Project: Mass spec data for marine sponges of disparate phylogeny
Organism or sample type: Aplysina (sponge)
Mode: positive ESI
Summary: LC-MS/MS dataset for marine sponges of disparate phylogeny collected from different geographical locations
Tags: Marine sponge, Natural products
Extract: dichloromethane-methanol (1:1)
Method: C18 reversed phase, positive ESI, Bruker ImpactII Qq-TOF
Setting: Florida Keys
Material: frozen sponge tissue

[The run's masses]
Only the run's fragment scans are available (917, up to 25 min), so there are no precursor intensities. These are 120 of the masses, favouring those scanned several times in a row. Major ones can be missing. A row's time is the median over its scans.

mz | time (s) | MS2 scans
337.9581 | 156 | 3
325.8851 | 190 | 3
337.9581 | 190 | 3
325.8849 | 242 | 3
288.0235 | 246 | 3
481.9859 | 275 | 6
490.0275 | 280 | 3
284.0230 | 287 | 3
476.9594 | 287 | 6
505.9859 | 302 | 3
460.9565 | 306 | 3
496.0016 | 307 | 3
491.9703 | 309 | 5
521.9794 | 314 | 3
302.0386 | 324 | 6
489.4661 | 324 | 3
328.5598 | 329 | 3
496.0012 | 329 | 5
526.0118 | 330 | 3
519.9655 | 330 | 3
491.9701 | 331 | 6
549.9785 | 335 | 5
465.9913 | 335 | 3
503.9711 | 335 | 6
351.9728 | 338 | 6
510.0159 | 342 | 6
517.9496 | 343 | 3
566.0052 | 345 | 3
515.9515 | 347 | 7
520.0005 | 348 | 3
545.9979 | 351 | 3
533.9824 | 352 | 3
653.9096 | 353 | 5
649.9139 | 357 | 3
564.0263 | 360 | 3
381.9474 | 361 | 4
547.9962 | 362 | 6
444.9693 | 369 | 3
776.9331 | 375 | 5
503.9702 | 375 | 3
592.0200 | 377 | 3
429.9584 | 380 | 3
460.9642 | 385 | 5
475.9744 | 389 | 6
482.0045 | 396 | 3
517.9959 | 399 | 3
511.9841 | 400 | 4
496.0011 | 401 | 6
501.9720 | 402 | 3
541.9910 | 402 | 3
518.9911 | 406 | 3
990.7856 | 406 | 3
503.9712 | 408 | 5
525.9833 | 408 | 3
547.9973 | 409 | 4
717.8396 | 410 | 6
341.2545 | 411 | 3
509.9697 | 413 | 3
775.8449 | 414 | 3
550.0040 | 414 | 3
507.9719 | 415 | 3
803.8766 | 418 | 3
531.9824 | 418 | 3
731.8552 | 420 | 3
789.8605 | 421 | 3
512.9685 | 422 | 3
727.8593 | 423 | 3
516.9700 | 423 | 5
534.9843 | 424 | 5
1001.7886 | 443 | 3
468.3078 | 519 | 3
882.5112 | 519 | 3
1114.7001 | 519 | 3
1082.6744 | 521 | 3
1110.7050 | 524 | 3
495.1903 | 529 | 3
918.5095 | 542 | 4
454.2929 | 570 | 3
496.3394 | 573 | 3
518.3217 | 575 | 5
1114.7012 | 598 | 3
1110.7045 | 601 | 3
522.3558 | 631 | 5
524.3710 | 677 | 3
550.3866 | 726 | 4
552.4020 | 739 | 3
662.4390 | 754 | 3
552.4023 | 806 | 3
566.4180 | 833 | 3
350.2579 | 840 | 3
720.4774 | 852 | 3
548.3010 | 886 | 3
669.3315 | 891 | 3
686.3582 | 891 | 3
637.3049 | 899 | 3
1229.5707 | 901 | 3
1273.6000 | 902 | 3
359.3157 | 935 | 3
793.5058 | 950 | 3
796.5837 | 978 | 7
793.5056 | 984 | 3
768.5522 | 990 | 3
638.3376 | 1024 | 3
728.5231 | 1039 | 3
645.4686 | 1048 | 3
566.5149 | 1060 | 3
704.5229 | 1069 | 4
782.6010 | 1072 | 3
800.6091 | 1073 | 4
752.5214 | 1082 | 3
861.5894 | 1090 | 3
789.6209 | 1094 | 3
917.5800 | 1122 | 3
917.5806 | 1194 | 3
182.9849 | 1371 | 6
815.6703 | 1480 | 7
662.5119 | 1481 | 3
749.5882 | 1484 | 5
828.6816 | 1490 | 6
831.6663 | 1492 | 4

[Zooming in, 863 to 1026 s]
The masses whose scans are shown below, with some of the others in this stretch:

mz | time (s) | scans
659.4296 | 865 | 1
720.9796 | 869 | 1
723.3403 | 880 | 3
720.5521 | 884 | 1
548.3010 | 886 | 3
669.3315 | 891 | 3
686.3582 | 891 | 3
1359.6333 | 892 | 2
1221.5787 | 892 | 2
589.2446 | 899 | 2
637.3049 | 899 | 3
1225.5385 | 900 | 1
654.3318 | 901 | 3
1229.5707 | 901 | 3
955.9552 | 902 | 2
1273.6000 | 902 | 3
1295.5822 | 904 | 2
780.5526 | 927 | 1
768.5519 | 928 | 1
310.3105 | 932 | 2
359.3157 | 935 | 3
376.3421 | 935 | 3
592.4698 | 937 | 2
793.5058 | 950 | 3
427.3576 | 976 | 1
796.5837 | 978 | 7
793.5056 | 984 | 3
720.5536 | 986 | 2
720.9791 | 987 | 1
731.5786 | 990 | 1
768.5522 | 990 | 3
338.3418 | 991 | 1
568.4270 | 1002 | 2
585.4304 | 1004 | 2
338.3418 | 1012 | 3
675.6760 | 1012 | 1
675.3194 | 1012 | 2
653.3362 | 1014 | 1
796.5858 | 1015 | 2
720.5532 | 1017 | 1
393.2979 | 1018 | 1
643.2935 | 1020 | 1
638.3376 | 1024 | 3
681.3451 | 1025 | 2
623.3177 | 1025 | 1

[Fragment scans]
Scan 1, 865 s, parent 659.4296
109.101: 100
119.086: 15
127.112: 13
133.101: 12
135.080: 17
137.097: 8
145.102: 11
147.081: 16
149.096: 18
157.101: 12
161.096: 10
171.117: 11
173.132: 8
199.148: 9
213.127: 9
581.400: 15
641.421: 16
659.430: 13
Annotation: [M+H]+, C42H58O6, CC(=O)OC1CC(C)(C)C(=C=CC(C)=CC=CC(C)=CC=CC=C(C)C=CC=C(C)C(=O)CC23OC2(C)CC(O)CC3(C)C)C(C)(O)C1, Fucoxanthin [level 2]. Class: Lipids and lipid-like molecules > Prenol lipids.
Fragment ions: 109.101 C8H13+ | 119.086 C9H11+ | 127.112 C8H15O+ | 133.101 C10H13+ | 135.080 C9H11O+ | 137.097 C9H13O+ | 145.102 C11H13+ | 147.081 C10H11O+ | 149.096 C10H13O+ | 157.101 C12H13+ | 161.096 C11H13O+ | 171.117 C13H15+ | 173.132 C13H17+ | 199.148 C15H19+ | 213.127 C15H17O+ | 659.430 C42H59O6+ (precursor)

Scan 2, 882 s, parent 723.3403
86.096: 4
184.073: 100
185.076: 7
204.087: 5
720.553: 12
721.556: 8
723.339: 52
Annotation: C39H44FN8O5+ fits the precursor's mass; [M+H]+ of C39H43FN8O5. Structure not assigned.
Fragment ions: 86.096 C5H12N+ | 723.339 C39H44FN8O5+ (precursor)

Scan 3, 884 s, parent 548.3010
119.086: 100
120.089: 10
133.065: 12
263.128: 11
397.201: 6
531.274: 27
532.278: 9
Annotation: Likely formula C33H38O6 ([M+NH4]+, ion C33H42NO6+). This scan alone may not settle the call. Estimated probability 0.83.
Fragment ions: 119.086 C9H11+ | 133.065 C9H9O+ | 263.128 C15H19O4+ | 397.201 C24H29O5+ (loss of C9H13NO) | 531.274 C33H39O6+ (loss of NH3)

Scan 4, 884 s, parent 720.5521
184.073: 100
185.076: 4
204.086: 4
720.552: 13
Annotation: Lipid: PC 31:0 (C39H78NO8P, [M+H]+).
Fragment ions: 184.073 C5H15NO4P+ | 204.086 C8H14NO5+ | 720.552 C39H79NO8P+ (precursor)

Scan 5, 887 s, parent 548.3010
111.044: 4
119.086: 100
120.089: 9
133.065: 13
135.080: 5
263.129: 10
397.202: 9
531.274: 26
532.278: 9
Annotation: Likely formula C33H38O6 ([M+NH4]+, ion C33H42NO6+). This scan alone may not settle the call. Estimated probability 0.82.
Fragment ions: 111.044 C6H7O2+ | 119.086 C9H11+ | 133.065 C9H9O+ | 135.080 C9H11O+ | 263.129 C15H19O4+ | 397.202 C24H29O5+ (loss of C9H13NO) | 531.274 C33H39O6+ (loss of NH3)

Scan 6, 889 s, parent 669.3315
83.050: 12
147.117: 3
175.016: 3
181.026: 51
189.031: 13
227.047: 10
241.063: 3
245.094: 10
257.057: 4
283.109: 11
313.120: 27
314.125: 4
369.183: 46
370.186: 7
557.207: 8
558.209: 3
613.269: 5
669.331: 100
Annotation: Best ion formula, uncertain: C34H55O9P2+. Estimated probability 0.57.
Fragment ions: 83.050 C5H7O+ | 147.117 C11H15+ | 175.016 C6H8O4P+ | 181.026 C5H10O5P+ | 189.031 C7H10O4P+ | 227.047 C10H12O4P+ | 241.063 C11H14O4P+ | 245.094 C11H18O4P+ | 257.057 C11H14O5P+ | 283.109 C14H20O4P+ | 313.120 C15H22O5P+ | 369.183 C19H30O5P+ | 557.207 C26H39O9P2+ (loss of C8H16) | 613.269 C30H47O9P2+ (loss of C4H8) | 669.331 C34H55O9P2+ (precursor)

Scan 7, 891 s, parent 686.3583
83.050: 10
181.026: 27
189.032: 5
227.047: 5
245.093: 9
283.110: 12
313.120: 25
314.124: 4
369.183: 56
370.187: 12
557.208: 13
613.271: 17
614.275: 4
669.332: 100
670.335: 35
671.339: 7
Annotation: Likely formula C34H54O9P2 ([M+NH4]+, ion C34H58NO9P2+). Estimated probability 0.80.
Fragment ions: 181.026 C5H10O5P+ | 227.047 C10H12O4P+ | 245.093 C11H18O4P+ | 283.110 C14H20O4P+ | 313.120 C15H22O5P+ | 369.183 C19H30O5P+ | 557.208 C26H39O9P2+ (loss of C8H19N) | 613.271 C30H47O9P2+ (loss of C4H11N) | 669.332 C34H55O9P2+ (loss of NH3)

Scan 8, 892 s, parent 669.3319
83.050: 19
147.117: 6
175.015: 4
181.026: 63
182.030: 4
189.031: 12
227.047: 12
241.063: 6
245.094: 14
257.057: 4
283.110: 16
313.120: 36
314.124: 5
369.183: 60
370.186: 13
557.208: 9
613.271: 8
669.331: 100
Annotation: Appears at about the same time as scan 7, and together they fit one molecule, C34H54O9P2, as [M+NH4]+ there and [M+H]+ here. So this ion is probably C34H55O9P2+.
Fragment ions: 83.050 C5H7O+ | 147.117 C11H15+ | 175.015 C6H8O4P+ | 181.026 C5H10O5P+ | 189.031 C7H10O4P+ | 227.047 C10H12O4P+ | 241.063 C11H14O4P+ | 245.094 C11H18O4P+ | 257.057 C11H14O5P+ | 283.110 C14H20O4P+ | 313.120 C15H22O5P+ | 369.183 C19H30O5P+ | 557.208 C26H39O9P2+ (loss of C8H16) | 613.271 C30H47O9P2+ (loss of C4H8) | 669.331 C34H55O9P2+ (precursor)

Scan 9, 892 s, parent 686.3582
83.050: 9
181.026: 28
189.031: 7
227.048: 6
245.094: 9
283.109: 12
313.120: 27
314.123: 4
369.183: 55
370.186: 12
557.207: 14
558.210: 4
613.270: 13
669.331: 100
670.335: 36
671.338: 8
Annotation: Likely formula C34H54O9P2 ([M+NH4]+, ion C34H58NO9P2+). Estimated probability 0.80.
Fragment ions: 83.050 C5H7O+ | 181.026 C5H10O5P+ | 189.031 C7H10O4P+ | 245.094 C11H18O4P+ | 283.109 C14H20O4P+ | 313.120 C15H22O5P+ | 369.183 C19H30O5P+ | 557.207 C26H39O9P2+ (loss of C8H19N) | 613.270 C30H47O9P2+ (loss of C4H11N) | 669.331 C34H55O9P2+ (loss of NH3)

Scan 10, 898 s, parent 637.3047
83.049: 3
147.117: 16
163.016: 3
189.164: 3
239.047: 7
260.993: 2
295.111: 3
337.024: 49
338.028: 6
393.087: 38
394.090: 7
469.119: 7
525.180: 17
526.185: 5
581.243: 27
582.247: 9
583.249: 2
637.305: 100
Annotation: Best ion formula, uncertain: C33H51O8P2+. Estimated probability 0.58.
Candidates for C33H50O8P2 [M+H]+, with the chance of each: CC(C)(C)c1ccc(OP2(=O)OCC3(CO2)COP(=O)(Oc2ccc(C(C)(C)C)cc2C(C)(C)C)OC3)c(C(C)(C)C)c1, p=0.47 | none of these, p=0.53
Fragment ions: 83.049 C5H7O+ | 147.117 C11H15+ | 163.016 C5H8O4P+ | 189.164 C14H21+ | 239.047 C11H12O4P+ | 260.993 C5H11O8P2+ | 295.111 C15H20O4P+ | 337.024 C11H15O8P2+ | 393.087 C15H23O8P2+ | 469.119 C21H27O8P2+ (loss of C12H24) | 525.180 C25H35O8P2+ (loss of C8H16) | 581.243 C29H43O8P2+ (loss of C4H8) | 637.305 C33H51O8P2+ (precursor)

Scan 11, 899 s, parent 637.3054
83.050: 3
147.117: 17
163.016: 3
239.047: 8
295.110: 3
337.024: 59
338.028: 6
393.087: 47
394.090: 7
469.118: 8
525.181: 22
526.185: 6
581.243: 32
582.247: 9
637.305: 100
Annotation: Best ion formula, uncertain: C33H51O8P2+. Estimated probability 0.58.
Candidates for C33H50O8P2 [M+H]+, with the chance of each: CC(C)(C)c1ccc(OP2(=O)OCC3(CO2)COP(=O)(Oc2ccc(C(C)(C)C)cc2C(C)(C)C)OC3)c(C(C)(C)C)c1, p=0.47 | none of these, p=0.53
Fragment ions: 83.050 C5H7O+ | 147.117 C11H15+ | 163.016 C5H8O4P+ | 239.047 C11H12O4P+ | 295.110 C15H20O4P+ | 337.024 C11H15O8P2+ | 393.087 C15H23O8P2+ | 469.118 C21H27O8P2+ (loss of C12H24) | 525.181 C25H35O8P2+ (loss of C8H16) | 581.243 C29H43O8P2+ (loss of C4H8) | 637.305 C33H51O8P2+ (precursor)

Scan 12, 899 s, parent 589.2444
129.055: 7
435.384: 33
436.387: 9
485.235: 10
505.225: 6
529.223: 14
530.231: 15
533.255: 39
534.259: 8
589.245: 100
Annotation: Mass differences fit C2H4O2 to 529.223. Low-mass fragments fit 129.055 C6H9O3+. No confident formula. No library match.

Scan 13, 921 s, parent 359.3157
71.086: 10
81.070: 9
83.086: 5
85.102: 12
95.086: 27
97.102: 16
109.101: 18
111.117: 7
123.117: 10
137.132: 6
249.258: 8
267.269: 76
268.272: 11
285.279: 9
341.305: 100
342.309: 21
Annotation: C21H42O4, [M+H]+: MG 18:0 or an isomer (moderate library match). (monoacylglycerol).
Fragment ions: 71.086 C5H11+ | 81.070 C6H9+ | 83.086 C6H11+ | 85.102 C6H13+ | 95.086 C7H11+ | 97.102 C7H13+ | 109.101 C8H13+ | 111.117 C8H15+ | 123.117 C9H15+ | 137.132 C10H17+ | 249.258 C18H33+ | 267.269 C18H35O+ (loss of C3H8O3) | 285.279 C18H37O2+ (loss of C3H6O2) | 341.305 C21H41O3+ (loss of H2O)

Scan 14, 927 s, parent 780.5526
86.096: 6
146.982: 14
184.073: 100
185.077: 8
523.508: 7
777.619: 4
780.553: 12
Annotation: Likely formula C44H78NO8P ([M+H]+, ion C44H79NO8P+). Estimated probability 0.97. Class: Glycerophospholipids.
Fragment ions: 86.096 C5H12N+ | 184.073 C5H15NO4P+ | 523.508 C34H67O3+ | 780.553 C44H79NO8P+ (precursor)

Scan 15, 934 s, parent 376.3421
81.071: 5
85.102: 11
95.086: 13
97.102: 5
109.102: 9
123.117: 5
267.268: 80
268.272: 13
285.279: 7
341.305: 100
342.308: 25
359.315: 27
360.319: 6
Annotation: This mass peaks at the same time as that of scan 13, and the two masses fit one molecule, C21H42O4, as [M+H]+ there and [M+NH4]+ here. Probably MG 18:0, C21H42O4, as [M+NH4]+. Estimated probability 0.75.
Fragment ions: 81.071 C6H9+ | 85.102 C6H13+ | 95.086 C7H11+ | 97.102 C7H13+ | 109.102 C8H13+ | 123.117 C9H15+ | 267.268 C18H35O+ | 285.279 C18H37O2+ (loss of C3H9NO2) | 341.305 C21H41O3+ (loss of H2O + NH3) | 359.315 C21H43O4+ (loss of NH3)

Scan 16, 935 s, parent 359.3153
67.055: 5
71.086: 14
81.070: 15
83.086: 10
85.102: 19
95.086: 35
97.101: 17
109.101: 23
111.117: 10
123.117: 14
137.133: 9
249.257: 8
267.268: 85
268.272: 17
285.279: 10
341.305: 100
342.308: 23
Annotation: Comes out with scan 15, and the two masses fit one molecule, C21H42O4, as [M+NH4]+ there and [M+H]+ here. Tentative: MG 18:0 (C21H42O4, [M+H]+). Compound class: monoacylglycerol.
Fragment ions: 67.055 C5H7+ | 71.086 C5H11+ | 81.070 C6H9+ | 83.086 C6H11+ | 85.102 C6H13+ | 95.086 C7H11+ | 97.101 C7H13+ | 109.101 C8H13+ | 111.117 C8H15+ | 123.117 C9H15+ | 137.133 C10H17+ | 249.257 C18H33+ | 267.268 C18H35O+ (loss of C3H8O3) | 285.279 C18H37O2+ (loss of C3H6O2) | 341.305 C21H41O3+ (loss of H2O)

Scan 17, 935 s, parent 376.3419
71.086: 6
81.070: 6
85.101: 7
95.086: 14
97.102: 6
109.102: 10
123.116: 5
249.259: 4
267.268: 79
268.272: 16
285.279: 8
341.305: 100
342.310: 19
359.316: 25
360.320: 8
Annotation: This mass peaks at the same time as that of scan 13, and the two masses fit one molecule, C21H42O4, as [M+H]+ there and [M+NH4]+ here. Probably MG 18:0, C21H42O4, as [M+NH4]+. Estimated probability 0.75.
Fragment ions: 71.086 C5H11+ | 81.070 C6H9+ | 85.101 C6H13+ | 95.086 C7H11+ | 97.102 C7H13+ | 109.102 C8H13+ | 123.116 C9H15+ | 267.268 C18H35O+ | 285.279 C18H37O2+ (loss of C3H9NO2) | 341.305 C21H41O3+ (loss of H2O + NH3) | 359.316 C21H43O4+ (loss of NH3)

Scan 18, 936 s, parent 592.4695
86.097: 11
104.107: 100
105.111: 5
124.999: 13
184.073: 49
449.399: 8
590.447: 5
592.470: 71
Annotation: Lipid LPC O-24:1 (C32H66NO6P, [M+H]+); chains and positions are not fixed. Estimated probability 0.94.
Fragment ions: 86.097 C5H12N+ | 104.107 C5H14NO+ | 124.999 C2H6O4P+ | 184.073 C5H15NO4P+ | 449.399 C29H53O3+ | 592.470 C32H67NO6P+ (precursor)

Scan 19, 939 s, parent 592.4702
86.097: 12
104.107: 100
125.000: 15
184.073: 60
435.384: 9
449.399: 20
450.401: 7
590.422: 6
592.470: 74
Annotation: Lipid LPC O-24:1 (C32H66NO6P, [M+H]+); chains and positions are not fixed. Estimated probability 0.92.
Fragment ions: 86.097 C5H12N+ | 104.107 C5H14NO+ | 125.000 C2H6O4P+ | 184.073 C5H15NO4P+ | 449.399 C29H53O3+ | 592.470 C32H67NO6P+ (precursor)

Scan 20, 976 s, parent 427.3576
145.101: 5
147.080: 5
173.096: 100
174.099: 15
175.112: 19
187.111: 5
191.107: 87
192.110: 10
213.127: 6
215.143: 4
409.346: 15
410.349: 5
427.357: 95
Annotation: Likely formula C29H46O2 ([M+H]+, ion C29H47O2+). Estimated probability 0.97. Class: Steroids and steroid derivatives.
Candidates for C29H46O2 [M+H]+, with the chance of each: CCC(CCC(C)C1CCC2C3=C(CCC21C)C1(C)CCC(O)CC1=CC3=O)C(C)C, p=0.31 | none of these, p=0.69
Fragment ions: 145.101 C11H13+ | 147.080 C10H11O+ | 173.096 C12H13O+ | 175.112 C12H15O+ | 187.111 C13H15O+ | 191.107 C12H15O2+ | 213.127 C15H17O+ | 215.143 C15H19O+ | 409.346 C29H45O+ (loss of H2O) | 427.357 C29H47O2+ (precursor)

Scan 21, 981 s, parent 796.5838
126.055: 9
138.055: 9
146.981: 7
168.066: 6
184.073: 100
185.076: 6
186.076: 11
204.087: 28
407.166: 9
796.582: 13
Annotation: Best ion formula, uncertain: C45H83NO8P+.
Fragment ions: 126.055 C6H8NO2+ | 138.055 C7H8NO2+ | 168.066 C8H10NO3+ | 184.073 C5H15NO4P+ | 204.087 C8H14NO5+ | 796.582 C45H83NO8P+ (precursor)

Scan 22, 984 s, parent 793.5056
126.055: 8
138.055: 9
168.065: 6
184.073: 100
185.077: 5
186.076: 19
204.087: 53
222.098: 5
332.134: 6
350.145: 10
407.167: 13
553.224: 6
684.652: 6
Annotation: Low-mass fragments fit 168.065 C8H10NO3+, 126.055 C6H8NO2+. No confident formula. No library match.

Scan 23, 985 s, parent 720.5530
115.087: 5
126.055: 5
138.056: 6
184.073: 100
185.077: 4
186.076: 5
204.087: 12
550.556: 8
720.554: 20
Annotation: Lipid: PC 31:0 (C39H78NO8P, [M+H]+).
Fragment ions: 126.055 C6H8NO2+ | 138.056 C7H8NO2+ | 184.073 C5H15NO4P+ | 204.087 C8H14NO5+ | 550.556 C36H72NO2+ (loss of C3H7O6P) | 720.554 C39H79NO8P+ (precursor)

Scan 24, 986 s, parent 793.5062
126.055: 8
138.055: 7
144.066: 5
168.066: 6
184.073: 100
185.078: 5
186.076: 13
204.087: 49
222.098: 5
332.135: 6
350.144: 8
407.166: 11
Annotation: Low-mass fragments fit 168.066 C8H10NO3+, 138.055 C7H8NO2+, 126.055 C6H8NO2+. No confident formula. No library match.

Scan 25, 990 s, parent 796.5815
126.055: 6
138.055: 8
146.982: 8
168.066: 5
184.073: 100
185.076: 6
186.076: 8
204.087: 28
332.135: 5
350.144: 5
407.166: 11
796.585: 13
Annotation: Best ion formula, uncertain: C45H83NO8P+.
Fragment ions: 126.055 C6H8NO2+ | 138.055 C7H8NO2+ | 168.066 C8H10NO3+ | 184.073 C5H15NO4P+ | 204.087 C8H14NO5+ | 796.585 C45H83NO8P+ (precursor)

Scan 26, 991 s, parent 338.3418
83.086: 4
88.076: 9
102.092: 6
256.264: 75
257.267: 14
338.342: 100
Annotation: Likely N-cyclohexylhexadecanamide, CCCCCCCCCCCCCCCC(=O)NC1CCCCC1 or a close isomer (C22H43NO, [M+H]+). Estimated probability 0.75. Class: Fatty Acyls.
Fragment ions: 83.086 C6H11+ | 88.076 C4H10NO+ | 102.092 C5H12NO+ | 256.264 C16H34NO+ (loss of C6H10) | 338.342 C22H44NO+ (precursor)

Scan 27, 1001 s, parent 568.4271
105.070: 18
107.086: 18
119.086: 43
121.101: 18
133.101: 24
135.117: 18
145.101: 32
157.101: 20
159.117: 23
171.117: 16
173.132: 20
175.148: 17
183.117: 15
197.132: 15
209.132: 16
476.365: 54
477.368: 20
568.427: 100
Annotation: Low-mass fragments fit 173.132 C13H17+, 171.117 C13H15+, 159.117 C12H15+, 157.101 C12H13+, 145.101 C11H13+, 135.117 C10H15+, 133.101 C10H13+, 121.101 C9H13+, 119.086 C9H11+, 107.086 C8H11+, 105.070 C8H9+. Candidate ion formulas, none certain: C36H59NO2P+ 0.11. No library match.

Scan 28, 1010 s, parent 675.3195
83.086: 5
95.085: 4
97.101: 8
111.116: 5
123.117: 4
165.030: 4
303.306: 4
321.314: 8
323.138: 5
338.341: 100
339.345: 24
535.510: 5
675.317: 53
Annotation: Low-mass fragments fit 111.116 C8H15+, 97.101 C7H13+. No confident formula. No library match.

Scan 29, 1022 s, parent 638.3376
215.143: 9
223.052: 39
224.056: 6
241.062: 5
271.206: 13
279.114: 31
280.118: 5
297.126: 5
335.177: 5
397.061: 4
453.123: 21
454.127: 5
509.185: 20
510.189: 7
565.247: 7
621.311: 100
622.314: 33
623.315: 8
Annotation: Best ion formula, uncertain: C33H54NO7P2+. Estimated probability 0.67.
Candidates for C33H50O7P2 [M+NH4]+, with the chance of each: CC(C)(C)c1ccc(OP2OCC3(CO2)COP(=O)(Oc2ccc(C(C)(C)C)cc2C(C)(C)C)OC3)c(C(C)(C)C)c1, p=0.45 | none of these, p=0.55
Fragment ions: 215.143 C15H19O+ | 223.052 C11H12O3P+ | 241.062 C11H14O4P+ | 271.206 C19H27O+ | 279.114 C15H20O3P+ | 297.126 C15H22O4P+ | 335.177 C19H28O3P+ | 397.061 C17H19O7P2+ | 453.123 C21H27O7P2+ (loss of C12H27N) | 509.185 C25H35O7P2+ (loss of C8H19N) | 565.247 C29H43O7P2+ (loss of C4H11N) | 621.311 C33H51O7P2+ (loss of NH3)

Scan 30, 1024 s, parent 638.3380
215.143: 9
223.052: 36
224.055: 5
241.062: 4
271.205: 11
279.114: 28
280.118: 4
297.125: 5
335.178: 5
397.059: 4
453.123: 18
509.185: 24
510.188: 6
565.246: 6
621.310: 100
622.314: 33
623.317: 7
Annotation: Best ion formula, uncertain: C33H54NO7P2+. Estimated probability 0.67.
Candidates for C33H50O7P2 [M+NH4]+, with the chance of each: CC(C)(C)c1ccc(OP2OCC3(CO2)COP(=O)(Oc2ccc(C(C)(C)C)cc2C(C)(C)C)OC3)c(C(C)(C)C)c1, p=0.45 | none of these, p=0.55
Fragment ions: 215.143 C15H19O+ | 223.052 C11H12O3P+ | 241.062 C11H14O4P+ | 271.205 C19H27O+ | 279.114 C15H20O3P+ | 297.125 C15H22O4P+ | 335.178 C19H28O3P+ | 397.059 C17H19O7P2+ | 453.123 C21H27O7P2+ (loss of C12H27N) | 509.185 C25H35O7P2+ (loss of C8H19N) | 565.246 C29H43O7P2+ (loss of C4H11N) | 621.310 C33H51O7P2+ (loss of NH3)

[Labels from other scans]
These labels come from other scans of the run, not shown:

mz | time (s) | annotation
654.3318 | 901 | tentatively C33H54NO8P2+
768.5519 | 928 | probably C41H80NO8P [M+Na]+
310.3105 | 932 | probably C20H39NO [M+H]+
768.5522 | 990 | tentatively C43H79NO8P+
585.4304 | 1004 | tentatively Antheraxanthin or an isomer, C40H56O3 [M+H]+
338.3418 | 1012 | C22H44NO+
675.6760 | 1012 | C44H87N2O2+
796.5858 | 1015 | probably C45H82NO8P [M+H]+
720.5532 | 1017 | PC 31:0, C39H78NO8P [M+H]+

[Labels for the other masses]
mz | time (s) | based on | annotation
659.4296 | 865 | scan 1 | putatively Fucoxanthin, C42H58O6 [M+H]+
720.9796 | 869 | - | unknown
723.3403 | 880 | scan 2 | probably C39H43FN8O5 [M+H]+
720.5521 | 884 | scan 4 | PC 31:0, C39H78NO8P [M+H]+
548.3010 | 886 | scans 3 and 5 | probably C33H38O6 [M+NH4]+
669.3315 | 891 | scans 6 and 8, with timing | probably [M+H]+ of the molecule that gives 686.3582 (C34H54O9P2)
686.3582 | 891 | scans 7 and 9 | probably C34H54O9P2 [M+NH4]+
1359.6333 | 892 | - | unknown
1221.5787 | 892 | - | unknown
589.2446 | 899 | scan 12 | unknown
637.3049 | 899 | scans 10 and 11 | tentatively C33H51O8P2+
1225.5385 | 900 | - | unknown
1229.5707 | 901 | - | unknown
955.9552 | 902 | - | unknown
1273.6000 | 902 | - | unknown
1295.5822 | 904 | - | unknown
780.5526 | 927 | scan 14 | probably C44H78NO8P [M+H]+
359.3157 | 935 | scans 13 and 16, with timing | probably [M+H]+ of the molecule that gives 376.3421 (likely MG 18:0)
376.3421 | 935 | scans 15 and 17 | likely MG 18:0, C21H42O4 [M+NH4]+
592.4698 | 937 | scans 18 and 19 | LPC O-24:1, C32H66NO6P [M+H]+
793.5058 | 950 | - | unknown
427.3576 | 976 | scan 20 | probably C29H46O2 [M+H]+
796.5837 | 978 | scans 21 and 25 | tentatively C45H83NO8P+
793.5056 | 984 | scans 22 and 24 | unknown
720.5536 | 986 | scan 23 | PC 31:0, C39H78NO8P [M+H]+
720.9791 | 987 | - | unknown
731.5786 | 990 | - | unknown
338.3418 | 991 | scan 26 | likely N-cyclohexylhexadecanamide or an isomer, C22H43NO [M+H]+, usually a lab contaminant
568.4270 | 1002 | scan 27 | unknown
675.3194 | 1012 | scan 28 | unknown
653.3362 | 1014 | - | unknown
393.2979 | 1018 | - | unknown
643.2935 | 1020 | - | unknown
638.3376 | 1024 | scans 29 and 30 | tentatively C33H54NO7P2+
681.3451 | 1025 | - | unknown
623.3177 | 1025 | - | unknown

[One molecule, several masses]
- At 891 s, 2 masses probably come from one molecule, C34H54O9P2: 686.3582 [M+NH4]+ and 669.3315 [M+H]+.
- At 935 s, 2 masses probably come from one molecule, likely MG 18:0 (C21H42O4): 376.3421 [M+NH4]+ and 359.3157 [M+H]+.